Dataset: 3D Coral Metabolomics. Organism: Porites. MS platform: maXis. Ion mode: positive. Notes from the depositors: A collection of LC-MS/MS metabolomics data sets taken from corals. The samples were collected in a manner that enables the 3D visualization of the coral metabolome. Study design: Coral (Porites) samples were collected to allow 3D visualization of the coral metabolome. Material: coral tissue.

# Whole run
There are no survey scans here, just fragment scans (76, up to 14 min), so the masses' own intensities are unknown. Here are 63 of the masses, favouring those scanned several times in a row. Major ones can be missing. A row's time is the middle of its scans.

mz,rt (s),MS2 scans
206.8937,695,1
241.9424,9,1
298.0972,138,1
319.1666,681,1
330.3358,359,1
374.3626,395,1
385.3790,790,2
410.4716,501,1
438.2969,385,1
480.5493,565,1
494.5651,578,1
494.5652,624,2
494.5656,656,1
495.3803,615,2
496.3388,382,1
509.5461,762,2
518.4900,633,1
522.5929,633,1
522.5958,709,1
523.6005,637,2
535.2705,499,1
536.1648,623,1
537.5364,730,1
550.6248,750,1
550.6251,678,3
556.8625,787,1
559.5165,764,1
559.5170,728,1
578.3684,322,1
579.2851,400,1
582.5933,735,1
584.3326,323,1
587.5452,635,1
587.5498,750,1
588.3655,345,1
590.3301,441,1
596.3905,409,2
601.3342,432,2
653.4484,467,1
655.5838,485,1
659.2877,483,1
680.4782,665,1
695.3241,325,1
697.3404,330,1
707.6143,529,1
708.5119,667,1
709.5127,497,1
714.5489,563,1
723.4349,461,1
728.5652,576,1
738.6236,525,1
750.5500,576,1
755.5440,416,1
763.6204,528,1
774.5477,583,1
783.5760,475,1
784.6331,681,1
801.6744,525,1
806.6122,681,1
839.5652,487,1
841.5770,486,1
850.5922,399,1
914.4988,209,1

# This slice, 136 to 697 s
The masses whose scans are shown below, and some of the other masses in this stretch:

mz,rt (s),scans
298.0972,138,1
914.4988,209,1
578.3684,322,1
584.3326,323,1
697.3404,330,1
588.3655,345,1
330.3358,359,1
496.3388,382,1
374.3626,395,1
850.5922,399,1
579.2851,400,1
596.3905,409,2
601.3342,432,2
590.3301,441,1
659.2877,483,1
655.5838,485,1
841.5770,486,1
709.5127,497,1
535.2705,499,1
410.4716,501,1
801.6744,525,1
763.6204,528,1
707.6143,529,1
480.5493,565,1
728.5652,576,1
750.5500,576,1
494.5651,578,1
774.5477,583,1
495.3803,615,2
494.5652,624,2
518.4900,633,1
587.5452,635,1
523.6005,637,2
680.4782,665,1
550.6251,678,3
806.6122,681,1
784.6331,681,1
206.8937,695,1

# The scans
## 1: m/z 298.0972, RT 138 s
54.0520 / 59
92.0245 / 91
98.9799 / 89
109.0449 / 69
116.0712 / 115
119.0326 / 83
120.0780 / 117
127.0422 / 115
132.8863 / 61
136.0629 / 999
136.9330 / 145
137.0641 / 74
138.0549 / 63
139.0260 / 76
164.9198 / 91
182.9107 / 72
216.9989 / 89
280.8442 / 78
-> Likely formula C11H15N5O3S ([M+H]+, ion C11H16N5O3S+).
Chance of each structure for C11H15N5O3S [M+H]+: 6% CC1(n2cnc3c(N)ncnc32)OC(CO)C(O)C1S; 4% CSC1C(O)C(CO)OC1n1cnc2c(N)ncnc21; 3% 5'-methylthioadenosine, CSCC1OC(n2cnc3c(N)ncnc32)C(O)C1O; 87% something else
Peaks: 139.0260: C4H3N4O2+; 138.0549: C7H8NO2+; 116.0712: C5H10NO2+; 92.0245: C4H2N3+

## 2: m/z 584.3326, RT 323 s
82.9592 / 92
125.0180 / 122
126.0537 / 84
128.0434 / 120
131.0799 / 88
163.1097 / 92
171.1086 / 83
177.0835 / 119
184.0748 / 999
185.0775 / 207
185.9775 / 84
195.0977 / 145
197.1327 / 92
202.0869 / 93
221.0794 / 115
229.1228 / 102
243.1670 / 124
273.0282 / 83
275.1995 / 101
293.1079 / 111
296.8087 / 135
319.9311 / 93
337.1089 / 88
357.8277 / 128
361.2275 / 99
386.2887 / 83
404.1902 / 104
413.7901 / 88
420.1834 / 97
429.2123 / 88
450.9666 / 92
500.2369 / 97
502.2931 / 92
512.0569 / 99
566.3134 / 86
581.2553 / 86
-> Tentative composition C30H51NO8P+. A better scan would help confirm this.
Peaks: 502.2931: C25H45NO7P+; 500.2369: C24H39NO8P+; 386.2887: C21H40NO5+; 275.1995: C18H27O2+; 229.1228: C15H17O2+; 221.0794: C12H13O4+; 202.0869: C12H12NO2+; 197.1327: C15H17+; 126.0537: C6H8NO2+

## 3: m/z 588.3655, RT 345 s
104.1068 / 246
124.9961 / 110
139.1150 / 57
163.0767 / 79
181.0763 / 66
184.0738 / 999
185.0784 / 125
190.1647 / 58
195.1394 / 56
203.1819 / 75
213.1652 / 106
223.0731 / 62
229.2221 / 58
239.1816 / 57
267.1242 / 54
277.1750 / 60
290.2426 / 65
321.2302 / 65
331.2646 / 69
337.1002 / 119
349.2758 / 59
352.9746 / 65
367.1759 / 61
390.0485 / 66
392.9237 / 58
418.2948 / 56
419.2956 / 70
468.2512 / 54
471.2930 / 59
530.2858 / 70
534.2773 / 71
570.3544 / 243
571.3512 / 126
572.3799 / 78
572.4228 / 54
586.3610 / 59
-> Likely formula C30H54NO8P ([M+H]+, ion C30H55NO8P+). Class: Glycerophospholipids.
Peaks: 570.3544: C30H53NO7P+; 530.2858: C26H45NO8P+; 418.2948: C25H40NO4+; 349.2758: C22H37O3+; 331.2646: C22H35O2+; 267.1242: C14H19O5+; 223.0731: C8H16O5P+; 213.1652: C16H21+; 195.1394: C12H19O2+; 184.0738: C5H15NO4P+; 163.0767: C10H11O2+; 104.1068: C5H14NO+

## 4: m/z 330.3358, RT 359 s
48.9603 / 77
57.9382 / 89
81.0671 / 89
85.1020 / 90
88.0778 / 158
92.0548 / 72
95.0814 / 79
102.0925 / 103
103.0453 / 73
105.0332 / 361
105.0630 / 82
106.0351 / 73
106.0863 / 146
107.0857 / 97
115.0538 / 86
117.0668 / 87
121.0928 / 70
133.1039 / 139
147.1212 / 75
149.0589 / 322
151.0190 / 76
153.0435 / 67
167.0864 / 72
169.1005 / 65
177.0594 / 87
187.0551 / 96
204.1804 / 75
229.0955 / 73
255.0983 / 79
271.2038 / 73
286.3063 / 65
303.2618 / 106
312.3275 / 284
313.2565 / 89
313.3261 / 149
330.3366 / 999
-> Tentative composition C20H44NO2+.

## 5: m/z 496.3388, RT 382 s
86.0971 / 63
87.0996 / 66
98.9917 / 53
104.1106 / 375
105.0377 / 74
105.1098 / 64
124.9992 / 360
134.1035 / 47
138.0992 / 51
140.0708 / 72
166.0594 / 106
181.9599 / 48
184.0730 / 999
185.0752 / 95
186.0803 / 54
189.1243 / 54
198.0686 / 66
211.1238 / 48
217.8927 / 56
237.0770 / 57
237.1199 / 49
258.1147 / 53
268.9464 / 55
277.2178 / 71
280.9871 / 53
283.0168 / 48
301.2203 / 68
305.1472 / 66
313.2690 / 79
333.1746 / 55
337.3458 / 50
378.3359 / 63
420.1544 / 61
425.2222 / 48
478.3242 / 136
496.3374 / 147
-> Ion formula C24H51NO7P+; adduct and structure open. Class: Glycerophospholipids.
Peaks: 496.3374: precursor; 337.3458: C23H45O+; 184.0730: C5H15NO4P+; 140.0708: C7H10NO2+; 124.9992: C2H6O4P+; 86.0971: C5H12N+

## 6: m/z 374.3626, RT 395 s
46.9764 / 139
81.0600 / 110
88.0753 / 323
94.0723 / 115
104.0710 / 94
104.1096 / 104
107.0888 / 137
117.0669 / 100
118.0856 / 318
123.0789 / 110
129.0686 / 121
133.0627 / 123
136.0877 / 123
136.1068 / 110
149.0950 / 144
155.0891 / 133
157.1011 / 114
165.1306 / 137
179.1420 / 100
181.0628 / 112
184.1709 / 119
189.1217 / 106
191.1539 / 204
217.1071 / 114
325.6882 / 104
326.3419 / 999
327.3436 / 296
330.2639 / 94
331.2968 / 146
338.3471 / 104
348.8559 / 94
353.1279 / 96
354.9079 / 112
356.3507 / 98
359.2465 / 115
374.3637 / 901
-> Tentative composition C22H48NO3+.

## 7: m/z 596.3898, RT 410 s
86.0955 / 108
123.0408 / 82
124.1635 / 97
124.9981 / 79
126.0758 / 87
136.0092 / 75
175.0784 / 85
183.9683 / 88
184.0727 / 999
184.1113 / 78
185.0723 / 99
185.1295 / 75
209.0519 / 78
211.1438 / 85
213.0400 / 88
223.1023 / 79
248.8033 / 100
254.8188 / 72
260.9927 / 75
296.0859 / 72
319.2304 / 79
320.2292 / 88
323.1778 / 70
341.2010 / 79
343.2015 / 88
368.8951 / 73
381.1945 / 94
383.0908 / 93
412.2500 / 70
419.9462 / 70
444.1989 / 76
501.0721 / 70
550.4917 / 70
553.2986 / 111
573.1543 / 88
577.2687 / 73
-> A weak lead: PC 21:0;O, C29H58NO9P, [M+H]+.
Peaks: 213.0400: C9H9O6+; 184.0727: C5H15NO4P+; 86.0955: C5H12N+

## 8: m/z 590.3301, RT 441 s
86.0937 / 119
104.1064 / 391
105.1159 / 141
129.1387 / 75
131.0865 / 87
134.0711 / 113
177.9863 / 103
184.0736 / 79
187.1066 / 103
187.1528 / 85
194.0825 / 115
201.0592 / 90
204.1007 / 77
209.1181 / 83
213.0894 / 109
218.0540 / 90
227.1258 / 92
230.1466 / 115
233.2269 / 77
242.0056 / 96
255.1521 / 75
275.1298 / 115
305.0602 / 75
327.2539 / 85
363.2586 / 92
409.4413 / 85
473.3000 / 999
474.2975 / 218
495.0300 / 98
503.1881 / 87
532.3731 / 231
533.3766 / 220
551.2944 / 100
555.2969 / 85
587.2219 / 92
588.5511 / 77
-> By mass alone: 131.0865 C10H11+, 129.1387 C7H17N2+, 104.1064 C5H14NO+. Commonly read as 104.1064 (choline), though other structures fit.

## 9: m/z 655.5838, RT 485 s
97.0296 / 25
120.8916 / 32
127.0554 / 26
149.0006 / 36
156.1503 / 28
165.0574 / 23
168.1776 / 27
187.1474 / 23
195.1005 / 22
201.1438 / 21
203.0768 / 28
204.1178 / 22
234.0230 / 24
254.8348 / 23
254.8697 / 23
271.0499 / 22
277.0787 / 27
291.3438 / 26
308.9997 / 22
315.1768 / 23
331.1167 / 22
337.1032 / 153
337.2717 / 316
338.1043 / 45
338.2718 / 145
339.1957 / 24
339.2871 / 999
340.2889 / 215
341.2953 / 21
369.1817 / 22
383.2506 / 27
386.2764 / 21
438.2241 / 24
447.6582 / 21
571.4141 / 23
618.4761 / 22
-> Ion formula C38H80NaO6+; adduct and structure open.

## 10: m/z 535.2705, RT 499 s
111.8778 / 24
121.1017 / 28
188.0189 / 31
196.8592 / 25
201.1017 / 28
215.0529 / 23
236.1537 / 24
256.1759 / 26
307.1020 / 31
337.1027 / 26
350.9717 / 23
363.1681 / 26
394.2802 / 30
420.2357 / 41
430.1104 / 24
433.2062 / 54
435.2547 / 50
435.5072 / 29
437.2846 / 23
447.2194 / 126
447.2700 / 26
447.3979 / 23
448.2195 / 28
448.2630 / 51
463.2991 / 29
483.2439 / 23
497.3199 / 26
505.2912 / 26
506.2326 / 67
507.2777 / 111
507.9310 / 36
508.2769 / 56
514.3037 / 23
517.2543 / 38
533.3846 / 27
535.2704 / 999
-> Mass differences fit CO to 507.2777. By mass alone: 121.1017 C9H13+.

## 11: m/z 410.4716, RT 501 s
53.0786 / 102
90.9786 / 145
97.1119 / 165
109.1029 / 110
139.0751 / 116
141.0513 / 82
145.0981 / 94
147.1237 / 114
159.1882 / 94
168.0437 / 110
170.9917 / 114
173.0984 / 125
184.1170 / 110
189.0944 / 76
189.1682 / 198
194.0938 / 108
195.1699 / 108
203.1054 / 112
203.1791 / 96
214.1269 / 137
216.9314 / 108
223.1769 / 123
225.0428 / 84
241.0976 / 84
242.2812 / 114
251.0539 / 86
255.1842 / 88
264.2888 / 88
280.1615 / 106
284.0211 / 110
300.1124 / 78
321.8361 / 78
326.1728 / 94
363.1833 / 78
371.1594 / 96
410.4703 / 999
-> Tentative composition C28H60N+. Much of the strong signal is not assigned to this ion.

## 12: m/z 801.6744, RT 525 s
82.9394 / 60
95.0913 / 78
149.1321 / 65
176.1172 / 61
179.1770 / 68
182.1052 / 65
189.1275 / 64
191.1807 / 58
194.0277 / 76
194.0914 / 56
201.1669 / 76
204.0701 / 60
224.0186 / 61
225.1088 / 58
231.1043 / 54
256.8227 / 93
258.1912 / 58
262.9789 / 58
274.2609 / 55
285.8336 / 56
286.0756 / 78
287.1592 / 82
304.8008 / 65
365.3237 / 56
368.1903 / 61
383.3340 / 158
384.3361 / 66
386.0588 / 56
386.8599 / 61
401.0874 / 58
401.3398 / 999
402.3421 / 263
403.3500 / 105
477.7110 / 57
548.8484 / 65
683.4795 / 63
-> Ion formula C54H89O4+; adduct and structure open.
Peaks: 401.3398: C27H45O2+; 383.3340: C27H43O+; 191.1807: C14H23+; 189.1275: C13H17O+; 149.1321: C11H17+

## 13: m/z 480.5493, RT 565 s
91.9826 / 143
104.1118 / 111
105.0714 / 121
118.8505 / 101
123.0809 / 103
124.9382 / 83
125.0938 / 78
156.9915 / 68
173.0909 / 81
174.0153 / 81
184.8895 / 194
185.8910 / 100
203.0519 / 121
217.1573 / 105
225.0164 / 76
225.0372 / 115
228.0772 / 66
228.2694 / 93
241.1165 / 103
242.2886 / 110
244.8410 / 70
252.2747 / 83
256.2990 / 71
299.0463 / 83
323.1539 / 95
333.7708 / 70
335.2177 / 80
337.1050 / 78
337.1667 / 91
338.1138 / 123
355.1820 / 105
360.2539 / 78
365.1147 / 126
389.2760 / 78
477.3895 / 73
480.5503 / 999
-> Tentative composition C33H70N+. Much of the strong signal is not assigned to this ion.

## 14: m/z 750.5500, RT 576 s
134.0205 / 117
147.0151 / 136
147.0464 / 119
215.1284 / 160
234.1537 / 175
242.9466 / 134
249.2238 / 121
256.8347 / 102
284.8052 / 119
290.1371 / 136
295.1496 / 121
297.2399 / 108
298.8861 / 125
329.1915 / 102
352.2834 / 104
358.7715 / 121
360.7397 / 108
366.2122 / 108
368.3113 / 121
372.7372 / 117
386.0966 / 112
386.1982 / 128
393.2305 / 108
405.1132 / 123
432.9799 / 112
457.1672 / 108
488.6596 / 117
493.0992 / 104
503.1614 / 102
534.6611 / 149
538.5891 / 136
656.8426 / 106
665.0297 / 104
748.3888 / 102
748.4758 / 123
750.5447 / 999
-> Ion formula C41H77NNaO9+; adduct and structure open. Another ion of the same compound would help confirm this.

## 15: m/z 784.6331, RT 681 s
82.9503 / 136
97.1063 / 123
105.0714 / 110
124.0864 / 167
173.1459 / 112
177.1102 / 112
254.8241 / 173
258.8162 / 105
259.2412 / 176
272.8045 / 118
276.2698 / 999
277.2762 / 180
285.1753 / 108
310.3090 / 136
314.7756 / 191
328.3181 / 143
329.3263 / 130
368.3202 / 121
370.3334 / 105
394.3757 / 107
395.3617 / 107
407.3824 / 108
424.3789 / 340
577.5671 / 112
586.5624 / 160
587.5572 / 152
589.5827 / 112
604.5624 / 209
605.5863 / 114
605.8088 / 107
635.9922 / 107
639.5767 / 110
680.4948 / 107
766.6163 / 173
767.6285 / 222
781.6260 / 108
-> Tentative composition C45H86NO9+.
Peaks: 766.6163: C45H84NO8+; 605.5863: C40H77O3+; 604.5624: C39H74NO3+; 577.5671: C42H73+; 424.3789: C26H50NO3+; 370.3334: C22H44NO3+; 310.3090: C20H40NO+; 276.2698: C19H34N+; 259.2412: C19H31+

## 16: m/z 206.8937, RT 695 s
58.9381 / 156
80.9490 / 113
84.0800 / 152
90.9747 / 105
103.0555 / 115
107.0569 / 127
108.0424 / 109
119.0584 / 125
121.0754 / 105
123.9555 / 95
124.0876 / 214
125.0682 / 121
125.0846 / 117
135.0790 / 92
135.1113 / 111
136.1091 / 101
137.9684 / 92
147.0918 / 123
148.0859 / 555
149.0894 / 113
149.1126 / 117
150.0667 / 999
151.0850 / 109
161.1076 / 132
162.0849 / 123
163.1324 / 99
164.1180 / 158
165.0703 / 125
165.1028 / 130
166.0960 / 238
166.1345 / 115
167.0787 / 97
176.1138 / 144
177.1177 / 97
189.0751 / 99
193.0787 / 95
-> No confident match or formula.

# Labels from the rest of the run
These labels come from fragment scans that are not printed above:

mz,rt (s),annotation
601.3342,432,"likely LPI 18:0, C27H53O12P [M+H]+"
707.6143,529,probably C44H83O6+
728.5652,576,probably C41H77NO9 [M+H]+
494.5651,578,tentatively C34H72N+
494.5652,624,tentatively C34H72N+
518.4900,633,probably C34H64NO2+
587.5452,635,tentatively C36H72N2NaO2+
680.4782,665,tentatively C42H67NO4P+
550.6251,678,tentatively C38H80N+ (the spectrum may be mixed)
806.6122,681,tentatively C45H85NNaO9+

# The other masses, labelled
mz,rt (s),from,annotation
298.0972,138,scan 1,probably C11H15N5O3S [M+H]+
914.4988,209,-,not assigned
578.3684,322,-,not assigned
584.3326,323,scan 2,tentatively C30H51NO8P+
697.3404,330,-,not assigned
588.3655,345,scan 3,probably C30H54NO8P [M+H]+
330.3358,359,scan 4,tentatively C20H44NO2+
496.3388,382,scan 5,C24H51NO7P+
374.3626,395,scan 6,tentatively C22H48NO3+
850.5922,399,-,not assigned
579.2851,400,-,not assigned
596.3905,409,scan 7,"tentatively PC 21:0;O, C29H58NO9P [M+H]+"
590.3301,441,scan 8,not assigned
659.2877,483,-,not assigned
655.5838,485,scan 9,C38H80NaO6+
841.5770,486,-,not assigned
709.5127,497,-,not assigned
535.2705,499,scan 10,not assigned
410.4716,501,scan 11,tentatively C28H60N+ (the spectrum may be mixed)
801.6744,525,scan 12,C54H89O4+
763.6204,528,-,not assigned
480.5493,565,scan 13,tentatively C33H70N+ (the spectrum may be mixed)
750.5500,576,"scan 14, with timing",probably [M+Na]+ of the molecule that gives 728.5652 (C41H77NO9)
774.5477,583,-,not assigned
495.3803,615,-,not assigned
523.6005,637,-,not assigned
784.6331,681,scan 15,tentatively C45H86NO9+
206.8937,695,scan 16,not assigned

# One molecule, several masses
- At 576 s, 2 masses probably come from one molecule, C41H77NO9: 728.5652 [M+H]+ and 750.5500 [M+Na]+.